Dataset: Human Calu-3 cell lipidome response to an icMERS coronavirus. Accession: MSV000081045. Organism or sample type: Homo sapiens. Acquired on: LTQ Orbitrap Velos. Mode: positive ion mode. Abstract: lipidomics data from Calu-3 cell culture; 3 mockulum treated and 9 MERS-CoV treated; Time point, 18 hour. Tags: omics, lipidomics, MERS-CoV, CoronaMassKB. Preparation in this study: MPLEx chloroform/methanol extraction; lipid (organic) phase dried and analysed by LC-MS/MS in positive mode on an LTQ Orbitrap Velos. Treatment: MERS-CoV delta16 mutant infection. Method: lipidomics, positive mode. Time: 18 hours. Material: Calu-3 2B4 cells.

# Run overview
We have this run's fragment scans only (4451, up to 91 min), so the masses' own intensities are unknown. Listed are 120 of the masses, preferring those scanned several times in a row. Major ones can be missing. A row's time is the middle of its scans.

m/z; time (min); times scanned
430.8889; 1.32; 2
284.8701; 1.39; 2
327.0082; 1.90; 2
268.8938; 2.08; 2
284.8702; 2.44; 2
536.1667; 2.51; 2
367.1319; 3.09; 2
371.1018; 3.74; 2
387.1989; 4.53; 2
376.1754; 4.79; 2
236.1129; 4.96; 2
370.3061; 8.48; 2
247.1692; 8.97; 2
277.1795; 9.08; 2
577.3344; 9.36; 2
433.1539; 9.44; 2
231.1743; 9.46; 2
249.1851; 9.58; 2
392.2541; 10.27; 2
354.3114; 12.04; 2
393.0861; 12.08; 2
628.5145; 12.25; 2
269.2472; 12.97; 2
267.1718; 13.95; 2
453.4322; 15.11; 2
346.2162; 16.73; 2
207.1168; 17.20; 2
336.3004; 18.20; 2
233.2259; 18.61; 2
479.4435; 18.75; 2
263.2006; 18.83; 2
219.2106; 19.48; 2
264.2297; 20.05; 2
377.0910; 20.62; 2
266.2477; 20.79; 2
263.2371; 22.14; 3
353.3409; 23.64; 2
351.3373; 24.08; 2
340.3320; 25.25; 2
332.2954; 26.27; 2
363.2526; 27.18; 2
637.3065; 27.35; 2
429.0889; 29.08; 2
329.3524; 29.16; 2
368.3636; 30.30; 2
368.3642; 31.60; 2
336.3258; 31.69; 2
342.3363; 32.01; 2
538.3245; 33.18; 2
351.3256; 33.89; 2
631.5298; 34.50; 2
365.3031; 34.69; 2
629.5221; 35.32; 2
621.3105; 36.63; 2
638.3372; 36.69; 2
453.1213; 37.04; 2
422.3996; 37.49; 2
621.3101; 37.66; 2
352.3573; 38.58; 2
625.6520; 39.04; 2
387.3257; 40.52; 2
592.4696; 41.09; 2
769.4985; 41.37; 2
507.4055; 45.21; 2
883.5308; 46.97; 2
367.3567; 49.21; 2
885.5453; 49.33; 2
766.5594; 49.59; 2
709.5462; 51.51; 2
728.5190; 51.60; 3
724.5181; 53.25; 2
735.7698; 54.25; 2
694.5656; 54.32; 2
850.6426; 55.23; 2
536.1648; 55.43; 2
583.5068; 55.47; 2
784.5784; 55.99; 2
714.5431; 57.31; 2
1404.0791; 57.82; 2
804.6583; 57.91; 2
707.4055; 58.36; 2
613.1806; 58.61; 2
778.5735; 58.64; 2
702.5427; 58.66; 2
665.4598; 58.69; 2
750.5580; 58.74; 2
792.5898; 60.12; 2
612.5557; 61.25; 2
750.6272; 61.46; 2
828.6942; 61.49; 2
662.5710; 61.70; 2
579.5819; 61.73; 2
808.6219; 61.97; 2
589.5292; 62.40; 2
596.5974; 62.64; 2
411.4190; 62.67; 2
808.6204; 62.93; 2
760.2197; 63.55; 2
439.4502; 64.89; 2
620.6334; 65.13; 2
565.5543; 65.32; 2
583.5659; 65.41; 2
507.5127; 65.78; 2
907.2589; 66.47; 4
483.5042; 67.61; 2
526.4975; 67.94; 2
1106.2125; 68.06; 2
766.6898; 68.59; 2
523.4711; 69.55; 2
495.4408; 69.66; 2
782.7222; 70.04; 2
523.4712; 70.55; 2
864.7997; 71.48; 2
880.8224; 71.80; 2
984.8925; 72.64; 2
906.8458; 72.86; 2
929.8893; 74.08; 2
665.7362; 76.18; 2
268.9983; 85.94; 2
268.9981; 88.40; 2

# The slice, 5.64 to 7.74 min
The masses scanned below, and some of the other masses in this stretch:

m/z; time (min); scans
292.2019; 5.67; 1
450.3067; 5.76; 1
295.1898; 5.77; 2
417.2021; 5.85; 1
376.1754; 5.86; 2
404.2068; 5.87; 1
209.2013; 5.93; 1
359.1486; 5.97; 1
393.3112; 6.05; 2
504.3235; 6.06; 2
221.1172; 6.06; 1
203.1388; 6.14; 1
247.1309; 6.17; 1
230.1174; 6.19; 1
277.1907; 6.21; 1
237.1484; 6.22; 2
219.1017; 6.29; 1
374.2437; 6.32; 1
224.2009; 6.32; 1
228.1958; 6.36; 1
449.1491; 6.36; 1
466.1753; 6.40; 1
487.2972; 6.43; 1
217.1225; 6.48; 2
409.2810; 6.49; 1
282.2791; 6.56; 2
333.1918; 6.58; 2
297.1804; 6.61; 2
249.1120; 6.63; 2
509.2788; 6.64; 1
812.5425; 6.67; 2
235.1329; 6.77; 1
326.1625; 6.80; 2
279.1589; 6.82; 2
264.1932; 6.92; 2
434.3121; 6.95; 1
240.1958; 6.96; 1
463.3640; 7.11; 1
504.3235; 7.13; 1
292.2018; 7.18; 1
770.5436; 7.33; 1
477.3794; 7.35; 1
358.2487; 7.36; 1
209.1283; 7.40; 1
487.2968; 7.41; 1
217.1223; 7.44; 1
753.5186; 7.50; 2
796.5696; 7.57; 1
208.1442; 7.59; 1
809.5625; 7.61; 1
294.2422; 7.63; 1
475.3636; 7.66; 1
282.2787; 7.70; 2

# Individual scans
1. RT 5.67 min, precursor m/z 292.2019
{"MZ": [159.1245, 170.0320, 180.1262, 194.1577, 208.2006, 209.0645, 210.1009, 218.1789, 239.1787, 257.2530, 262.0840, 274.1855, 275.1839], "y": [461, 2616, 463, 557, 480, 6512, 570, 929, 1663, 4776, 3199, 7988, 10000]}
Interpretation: Tentative composition C16H26N3O2+. This scan alone may not settle the call.

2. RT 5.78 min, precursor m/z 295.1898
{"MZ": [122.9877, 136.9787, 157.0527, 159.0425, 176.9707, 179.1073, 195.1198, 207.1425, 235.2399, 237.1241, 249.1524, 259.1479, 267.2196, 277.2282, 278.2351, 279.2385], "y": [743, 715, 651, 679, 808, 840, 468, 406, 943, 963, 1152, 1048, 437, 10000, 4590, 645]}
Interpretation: Tentative composition C17H27O4+. This scan alone may not settle the call. Some main peaks are unassigned, so the spectrum may be mixed.

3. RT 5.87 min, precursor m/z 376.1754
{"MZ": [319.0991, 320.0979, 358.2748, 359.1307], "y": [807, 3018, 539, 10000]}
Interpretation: Tentative composition C20H26NO6+. This scan alone may not settle the call. Some main peaks are unassigned, so the spectrum may be mixed.

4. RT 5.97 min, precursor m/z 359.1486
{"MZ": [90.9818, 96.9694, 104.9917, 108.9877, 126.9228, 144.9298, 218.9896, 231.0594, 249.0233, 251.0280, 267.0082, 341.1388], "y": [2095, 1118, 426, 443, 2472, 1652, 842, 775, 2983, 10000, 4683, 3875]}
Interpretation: Tentative composition C20H23O6+. This scan alone may not settle the call. Some main peaks are unassigned, so the spectrum may be mixed.

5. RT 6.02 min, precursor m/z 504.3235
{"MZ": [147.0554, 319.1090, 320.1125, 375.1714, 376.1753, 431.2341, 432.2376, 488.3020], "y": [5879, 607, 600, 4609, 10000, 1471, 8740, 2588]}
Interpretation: Tentative composition C29H47NO4P+. Another ion of the same compound would help confirm this. Some main peaks are unassigned, so the spectrum may be mixed.

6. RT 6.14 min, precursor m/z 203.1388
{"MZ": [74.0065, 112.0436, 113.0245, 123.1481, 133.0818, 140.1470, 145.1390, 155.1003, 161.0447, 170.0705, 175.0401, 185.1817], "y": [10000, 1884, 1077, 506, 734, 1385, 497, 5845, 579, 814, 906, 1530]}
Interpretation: Tentative composition C9H19N2O3+. This scan alone may not settle the call. Some main peaks are unassigned, so the spectrum may be mixed.

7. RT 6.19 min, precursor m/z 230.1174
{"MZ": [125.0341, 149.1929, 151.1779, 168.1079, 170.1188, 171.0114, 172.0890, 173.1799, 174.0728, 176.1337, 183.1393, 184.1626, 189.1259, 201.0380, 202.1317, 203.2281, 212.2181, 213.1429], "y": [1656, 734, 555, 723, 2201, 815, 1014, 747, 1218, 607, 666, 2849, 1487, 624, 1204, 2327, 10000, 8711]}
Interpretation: No annotation.

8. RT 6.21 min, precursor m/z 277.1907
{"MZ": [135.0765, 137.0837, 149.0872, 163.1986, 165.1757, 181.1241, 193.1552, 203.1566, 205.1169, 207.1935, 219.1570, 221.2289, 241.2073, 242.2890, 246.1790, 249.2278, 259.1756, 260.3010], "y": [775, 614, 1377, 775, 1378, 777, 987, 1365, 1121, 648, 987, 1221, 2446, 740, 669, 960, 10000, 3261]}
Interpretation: Tentative composition C16H25N2O2+.

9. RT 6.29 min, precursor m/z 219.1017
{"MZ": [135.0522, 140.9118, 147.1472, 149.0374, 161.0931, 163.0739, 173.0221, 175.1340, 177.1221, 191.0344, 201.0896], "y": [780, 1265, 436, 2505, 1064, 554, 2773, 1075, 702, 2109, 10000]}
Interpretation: Composition C13H15O3+; not identified further. This scan alone may not settle the call.

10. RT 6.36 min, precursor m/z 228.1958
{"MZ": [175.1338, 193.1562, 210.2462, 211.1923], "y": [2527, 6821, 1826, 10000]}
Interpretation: Composition C13H26NO2+; not identified further. This scan alone may not settle the call.

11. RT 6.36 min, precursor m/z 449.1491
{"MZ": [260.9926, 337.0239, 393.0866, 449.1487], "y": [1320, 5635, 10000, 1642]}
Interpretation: Tentative composition C19H31O8P2+. This scan alone may not settle the call. (p = 0.70).
Peaks:
  449.1487 C19H31O8P2+ (precursor)
  393.0866 C15H23O8P2+ (loss of C4H8)
  337.0239 C11H15O8P2+ (loss of C8H16)
  260.9926 C5H11O8P2+ (loss of C14H20)
Candidates for C19H30O8P2 [M+H]+, with the chance of each:
  0.32 CC(C)(C)c1ccc(OP2(=O)OCC3(COP(=O)(O)OC3)CO2)c(C(C)(C)C)c1
  0.68 other

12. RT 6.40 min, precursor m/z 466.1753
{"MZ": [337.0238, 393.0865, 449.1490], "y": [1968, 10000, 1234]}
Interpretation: Neutral losses: NH3 to 449.1490. Candidate ion formulas, none certain: C28H24N3O4+ 0.78. If C28H24N3O4+: peaks explained: 449.1490 C28H21N2O4+, 393.0865 C24H13N2O4+.

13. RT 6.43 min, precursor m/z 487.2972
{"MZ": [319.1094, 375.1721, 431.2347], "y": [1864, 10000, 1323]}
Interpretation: [M+H]+ of C29H43O4P; best candidate, uncertain: CC(C)(C)c1cc2c(c(C(C)(C)C)c1)OP(=O)(O)Oc1c(cc(C(C)(C)C)cc1C(C)(C)C)C2. (p = 0.53). Likely class: Organic phosphoric acids and derivatives.
Peaks:
  431.2347 C25H36O4P+ (loss of C4H8)
  375.1721 C21H28O4P+ (loss of C8H16)
  319.1094 C17H20O4P+ (loss of C12H24)
Candidates for C29H43O4P [M+H]+, with the chance of each:
  0.53 CC(C)(C)c1cc2c(c(C(C)(C)C)c1)OP(=O)(O)Oc1c(cc(C(C)(C)C)cc1C(C)(C)C)C2
  0.04 CC(C)(C)c1ccc2c(C(C)(C)C)c1Cc1c(C(C)(C)C)ccc(c1C(C)(C)C)OP(=O)(O)O2
  0.04 COP1(=O)Oc2c(cc(C(C)(C)C)cc2C(C)(C)C)-c2cc(C(C)(C)C)cc(C(C)(C)C)c2O1
  0.04 CC(C)(C)c1cc2c(c(C(C)(C)C)c1)Cc1c(cc(C(C)(C)C)cc1C(C)(C)C)OP(=O)(O)O2
  0.35 other

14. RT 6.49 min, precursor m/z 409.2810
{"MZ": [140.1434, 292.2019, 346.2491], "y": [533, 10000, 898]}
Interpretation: Tentative composition C21H37N4O4+. (p = 0.69).
Peaks:
  346.2491 C20H32N3O2+ (loss of CH5NO2)
  292.2019 C16H26N3O2+ (loss of C5H11NO2)
  140.1434 C9H18N+
Candidates for C21H36N4O4 [M+H]+, with the chance of each:
  0.13 CCCCCCCCCC(=O)NC(Cc1cnc[nH]1)C(=O)NC(C(=O)O)C(C)C (in silico)
  0.87 other

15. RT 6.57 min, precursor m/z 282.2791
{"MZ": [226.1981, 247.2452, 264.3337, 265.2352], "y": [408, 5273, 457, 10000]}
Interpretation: Tentative composition C18H36NO+. Some main peaks are unassigned, so the spectrum may be mixed.

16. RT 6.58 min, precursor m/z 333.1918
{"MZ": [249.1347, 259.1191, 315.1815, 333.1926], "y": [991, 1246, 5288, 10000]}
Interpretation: Likely formula C17H24N4O3 ([M+H]+, ion C17H25N4O3+). (p = 0.99).
Peaks:
  333.1926 C17H25N4O3+ (precursor)
  315.1815 C17H23N4O2+ (loss of H2O)
  259.1191 C13H15N4O2+ (loss of C4H10O)
  249.1347 C12H17N4O2+ (loss of C5H8O)
Candidates for C17H24N4O3 [M+H]+, with the chance of each:
  0.13 CN(C)c1cc2c(cc1NC(=O)C(C)(C)C)n(C)c(=O)c(=O)n2C
  0.07 CC(C)c1cnc2c(c1NC(=O)C(C)(C)C)c(=O)n(C)c(=O)n2C
  0.05 CCCc1cnc2c(c1NC(=O)C(C)(C)C)c(=O)n(C)c(=O)n2C
  0.75 other

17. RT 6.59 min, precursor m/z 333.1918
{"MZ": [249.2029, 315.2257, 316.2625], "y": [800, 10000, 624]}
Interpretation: Composition C17H25N4O3+; not identified further. This scan alone may not settle the call. Some main peaks are unassigned, so the spectrum may be mixed.

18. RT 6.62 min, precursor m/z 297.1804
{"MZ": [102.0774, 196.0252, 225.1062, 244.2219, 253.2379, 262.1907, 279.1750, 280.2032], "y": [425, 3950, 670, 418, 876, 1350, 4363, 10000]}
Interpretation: Composition C15H25N2O4+; not identified further. This scan alone may not settle the call. Some main peaks are unassigned, so the spectrum may be mixed.

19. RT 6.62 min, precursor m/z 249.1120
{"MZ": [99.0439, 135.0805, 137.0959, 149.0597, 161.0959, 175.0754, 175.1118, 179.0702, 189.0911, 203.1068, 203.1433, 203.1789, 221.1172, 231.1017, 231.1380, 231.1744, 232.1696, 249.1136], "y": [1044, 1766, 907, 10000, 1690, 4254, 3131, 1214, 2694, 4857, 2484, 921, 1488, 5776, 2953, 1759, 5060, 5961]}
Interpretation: Composition C14H17O4+; not identified further. (p = 1.00).
Peaks:
  249.1136 C14H17O4+ (precursor)
  231.1017 C14H15O3+ (loss of H2O)
  221.1172 C13H17O3+ (loss of CO)
  203.1068 C13H15O2+ (loss of CH2O2)
  189.0911 C12H13O2+ (loss of C2H4O2)
  179.0702 C10H11O3+ (loss of C4H6O)
  175.1118 C12H15O+ (loss of C2H2O3)
  175.0754 C11H11O2+ (loss of C3H6O2)
  161.0959 C11H13O+ (loss of C3H4O3)
  149.0597 C9H9O2+ (loss of C5H8O2)
  137.0959 C9H13O+ (loss of C5H4O3)
  135.0805 C9H11O+ (loss of C5H6O3)
  99.0439 C5H7O2+ (loss of C9H10O2)

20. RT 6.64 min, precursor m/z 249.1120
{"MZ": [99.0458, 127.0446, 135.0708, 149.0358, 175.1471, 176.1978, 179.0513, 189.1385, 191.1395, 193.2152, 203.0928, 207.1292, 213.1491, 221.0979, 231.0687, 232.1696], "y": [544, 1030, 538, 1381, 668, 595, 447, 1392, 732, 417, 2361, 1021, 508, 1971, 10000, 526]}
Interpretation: Composition C14H17O4+; not identified further. This scan alone may not settle the call. Some main peaks are unassigned, so the spectrum may be mixed.

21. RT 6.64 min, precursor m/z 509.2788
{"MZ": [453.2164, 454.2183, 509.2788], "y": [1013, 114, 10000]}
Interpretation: Likely formula C29H43O4P ([M+Na]+, ion C29H43NaO4P+). Another ion of the same compound would help confirm this. (p = 0.72).
Peaks:
  509.2788 C29H43NaO4P+ (precursor)
  453.2164 C25H35NaO4P+ (loss of C4H8)

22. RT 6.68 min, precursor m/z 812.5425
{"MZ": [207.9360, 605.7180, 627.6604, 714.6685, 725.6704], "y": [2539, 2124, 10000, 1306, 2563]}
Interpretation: Tentative composition C44H79NO10P+. This scan alone may not settle the call. Some main peaks are unassigned, so the spectrum may be mixed.

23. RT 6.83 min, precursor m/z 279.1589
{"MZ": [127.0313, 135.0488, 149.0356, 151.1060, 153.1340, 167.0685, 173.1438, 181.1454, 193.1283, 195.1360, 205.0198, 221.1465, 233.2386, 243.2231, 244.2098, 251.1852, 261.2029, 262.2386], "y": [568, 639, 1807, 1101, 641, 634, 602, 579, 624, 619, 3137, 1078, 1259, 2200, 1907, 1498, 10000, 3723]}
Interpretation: Composition C16H23O4+; not identified further. This scan alone may not settle the call. Some main peaks are unassigned, so the spectrum may be mixed.

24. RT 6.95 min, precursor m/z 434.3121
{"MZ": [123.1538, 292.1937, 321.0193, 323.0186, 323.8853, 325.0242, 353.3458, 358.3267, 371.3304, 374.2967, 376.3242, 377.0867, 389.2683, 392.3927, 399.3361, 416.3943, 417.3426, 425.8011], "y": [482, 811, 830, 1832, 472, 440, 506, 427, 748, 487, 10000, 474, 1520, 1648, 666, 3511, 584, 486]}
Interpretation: Tentative composition C23H40N5O3+. This scan alone may not settle the call. Some main peaks are unassigned, so the spectrum may be mixed.

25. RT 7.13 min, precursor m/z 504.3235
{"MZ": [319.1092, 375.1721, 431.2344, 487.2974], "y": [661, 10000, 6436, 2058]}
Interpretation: Tentative composition C29H47NO4P+. (p = 0.59).
Peaks:
  487.2974 C29H44O4P+ (loss of NH3)
  431.2344 C25H36O4P+ (loss of C4H11N)
  375.1721 C21H28O4P+ (loss of C8H19N)
  319.1092 C17H20O4P+ (loss of C12H27N)
Candidates for C29H43O4P [M+NH4]+, with the chance of each:
  0.47 CC(C)(C)c1cc2c(c(C(C)(C)C)c1)OP(=O)(O)Oc1c(cc(C(C)(C)C)cc1C(C)(C)C)C2
  0.53 other

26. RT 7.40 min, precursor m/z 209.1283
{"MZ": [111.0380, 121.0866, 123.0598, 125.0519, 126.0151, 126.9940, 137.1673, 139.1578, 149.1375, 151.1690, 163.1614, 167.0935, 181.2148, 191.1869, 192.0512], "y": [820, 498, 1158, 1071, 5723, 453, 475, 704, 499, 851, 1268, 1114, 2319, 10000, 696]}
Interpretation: Tentative composition C11H17N2O2+. Some main peaks are unassigned, so the spectrum may be mixed.

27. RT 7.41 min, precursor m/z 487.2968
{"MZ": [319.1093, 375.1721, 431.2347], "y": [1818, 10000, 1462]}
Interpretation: [M+H]+ of C29H43O4P; best candidate, uncertain: CC(C)(C)c1cc2c(c(C(C)(C)C)c1)OP(=O)(O)Oc1c(cc(C(C)(C)C)cc1C(C)(C)C)C2. (p = 0.54). Likely class: Organic phosphoric acids and derivatives.
Peaks:
  431.2347 C25H36O4P+ (loss of C4H8)
  375.1721 C21H28O4P+ (loss of C8H16)
  319.1093 C17H20O4P+ (loss of C12H24)
Candidates for C29H43O4P [M+H]+, with the chance of each:
  0.54 CC(C)(C)c1cc2c(c(C(C)(C)C)c1)OP(=O)(O)Oc1c(cc(C(C)(C)C)cc1C(C)(C)C)C2
  0.04 CC(C)(C)c1ccc2c(C(C)(C)C)c1Cc1c(C(C)(C)C)ccc(c1C(C)(C)C)OP(=O)(O)O2
  0.04 COP1(=O)Oc2c(cc(C(C)(C)C)cc2C(C)(C)C)-c2cc(C(C)(C)C)cc(C(C)(C)C)c2O1
  0.04 CC(C)(C)c1cc2c(c(C(C)(C)C)c1)Cc1c(cc(C(C)(C)C)cc1C(C)(C)C)OP(=O)(O)O2
  0.34 other

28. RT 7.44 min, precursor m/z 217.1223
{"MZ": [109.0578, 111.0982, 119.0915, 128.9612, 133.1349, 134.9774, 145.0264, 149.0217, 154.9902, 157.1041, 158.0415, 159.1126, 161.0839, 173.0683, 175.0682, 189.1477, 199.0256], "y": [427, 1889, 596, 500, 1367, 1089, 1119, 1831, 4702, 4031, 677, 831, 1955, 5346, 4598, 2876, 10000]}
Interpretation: Tentative composition C14H17O2+. This scan alone may not settle the call.

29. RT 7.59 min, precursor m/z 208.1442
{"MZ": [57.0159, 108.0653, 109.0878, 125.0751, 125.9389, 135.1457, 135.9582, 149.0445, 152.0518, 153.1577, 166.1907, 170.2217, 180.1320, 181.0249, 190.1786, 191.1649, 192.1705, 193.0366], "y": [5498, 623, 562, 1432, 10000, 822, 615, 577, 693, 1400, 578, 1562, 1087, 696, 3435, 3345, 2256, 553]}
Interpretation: Composition C11H18N3O+; not identified further. This scan alone may not settle the call. Some main peaks are unassigned, so the spectrum may be mixed.

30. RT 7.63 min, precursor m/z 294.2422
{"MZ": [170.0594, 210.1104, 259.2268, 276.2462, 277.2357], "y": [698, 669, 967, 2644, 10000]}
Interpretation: Tentative composition C18H32NO2+. Another ion of the same compound would help confirm this. Some main peaks are unassigned, so the spectrum may be mixed.

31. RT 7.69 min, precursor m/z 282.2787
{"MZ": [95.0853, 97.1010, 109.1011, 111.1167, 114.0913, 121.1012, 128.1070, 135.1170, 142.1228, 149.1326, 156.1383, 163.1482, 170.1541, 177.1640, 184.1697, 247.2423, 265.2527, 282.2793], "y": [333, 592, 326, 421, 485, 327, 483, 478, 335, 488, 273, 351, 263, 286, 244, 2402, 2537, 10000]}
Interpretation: Tentatively the lipid FA 18:1 amide (C18H35NO, [M+H]+). (p = 0.56).
Peaks:
  282.2793 C18H36NO+ (precursor)
  265.2527 C18H33O+ (loss of NH3)
  247.2423 C18H31+ (loss of H2O + NH3)
  184.1697 C11H22NO+ (loss of C7H14)
  170.1541 C10H20NO+ (loss of C8H16)
  156.1383 C9H18NO+ (loss of C9H18)
  149.1326 C11H17+
  142.1228 C8H16NO+ (loss of C10H20)
  135.1170 C10H15+
  128.1070 C7H14NO+ (loss of C11H22)
  121.1012 C9H13+
  114.0913 C6H12NO+ (loss of C12H24)
  111.1167 C8H15+ (loss of C10H21NO)
  109.1011 C8H13+ (loss of C10H23NO)
  97.1010 C7H13+ (loss of C11H23NO)
  95.0853 C7H11+ (loss of C11H25NO)

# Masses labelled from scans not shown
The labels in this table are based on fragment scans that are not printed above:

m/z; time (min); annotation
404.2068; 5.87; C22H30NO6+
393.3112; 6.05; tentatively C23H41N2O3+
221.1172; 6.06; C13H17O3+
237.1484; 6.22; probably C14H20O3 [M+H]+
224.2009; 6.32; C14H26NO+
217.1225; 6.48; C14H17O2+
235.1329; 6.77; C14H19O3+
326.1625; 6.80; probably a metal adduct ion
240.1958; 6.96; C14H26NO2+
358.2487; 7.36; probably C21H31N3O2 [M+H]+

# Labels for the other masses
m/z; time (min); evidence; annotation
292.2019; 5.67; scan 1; tentatively C16H26N3O2+
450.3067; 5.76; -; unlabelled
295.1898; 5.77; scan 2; tentatively C17H27O4+ (the spectrum may be mixed)
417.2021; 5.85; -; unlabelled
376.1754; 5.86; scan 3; tentatively C20H26NO6+ (the spectrum may be mixed)
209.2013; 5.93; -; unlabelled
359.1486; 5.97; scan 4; tentatively C20H23O6+ (the spectrum may be mixed)
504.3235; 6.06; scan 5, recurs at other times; tentatively C29H47NO4P+ (the spectrum may be mixed) (perhaps background, or a peak's tail)
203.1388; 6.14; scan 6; tentatively C9H19N2O3+ (the spectrum may be mixed)
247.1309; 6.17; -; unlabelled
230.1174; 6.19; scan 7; unlabelled
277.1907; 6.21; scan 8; tentatively C16H25N2O2+
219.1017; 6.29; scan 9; probably C13H15O3+
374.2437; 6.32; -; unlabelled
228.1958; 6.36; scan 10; probably C13H26NO2+
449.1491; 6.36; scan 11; tentatively C19H31O8P2+
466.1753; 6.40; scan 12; unlabelled
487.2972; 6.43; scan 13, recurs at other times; tentatively CC(C)(C)c1cc2c(c(C(C)(C)C)c1)OP(=O)(O)Oc1c(cc(C(C)(C)C)cc1C(C)(C)C)C2, C29H43O4P [M+H]+, usually a lab contaminant (perhaps background, or a peak's tail)
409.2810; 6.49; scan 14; tentatively C21H37N4O4+
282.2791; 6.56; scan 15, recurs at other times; tentatively C18H36NO+ (the spectrum may be mixed) (perhaps background, or a peak's tail)
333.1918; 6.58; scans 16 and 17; probably C17H24N4O3 [M+H]+
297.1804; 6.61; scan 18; probably C15H25N2O4+ (the spectrum may be mixed)
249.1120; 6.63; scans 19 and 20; C14H17O4+
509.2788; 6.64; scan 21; probably C29H43O4P [M+Na]+
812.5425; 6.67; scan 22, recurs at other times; tentatively C44H79NO10P+ (the spectrum may be mixed) (perhaps background, or a peak's tail)
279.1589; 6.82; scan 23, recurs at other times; probably C16H23O4+ (the spectrum may be mixed) (perhaps background, or a peak's tail)
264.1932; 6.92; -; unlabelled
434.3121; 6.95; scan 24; tentatively C23H40N5O3+ (the spectrum may be mixed)
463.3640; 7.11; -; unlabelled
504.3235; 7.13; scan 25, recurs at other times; tentatively C29H47NO4P+ (perhaps background, or a peak's tail)
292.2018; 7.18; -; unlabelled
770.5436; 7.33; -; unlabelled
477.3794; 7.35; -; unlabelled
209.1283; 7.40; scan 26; tentatively C11H17N2O2+ (the spectrum may be mixed)
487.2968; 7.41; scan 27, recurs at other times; tentatively CC(C)(C)c1cc2c(c(C(C)(C)C)c1)OP(=O)(O)Oc1c(cc(C(C)(C)C)cc1C(C)(C)C)C2, C29H43O4P [M+H]+, usually a lab contaminant (perhaps background, or a peak's tail)
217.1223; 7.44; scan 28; tentatively C14H17O2+
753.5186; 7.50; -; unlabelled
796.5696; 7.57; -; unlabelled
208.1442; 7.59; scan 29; probably C11H18N3O+ (the spectrum may be mixed)
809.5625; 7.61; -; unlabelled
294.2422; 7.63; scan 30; tentatively C18H32NO2+ (the spectrum may be mixed)
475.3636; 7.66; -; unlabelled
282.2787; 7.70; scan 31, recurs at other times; tentatively FA 18:1 amide, C18H35NO [M+H]+, usually a lab contaminant (perhaps background, or a peak's tail)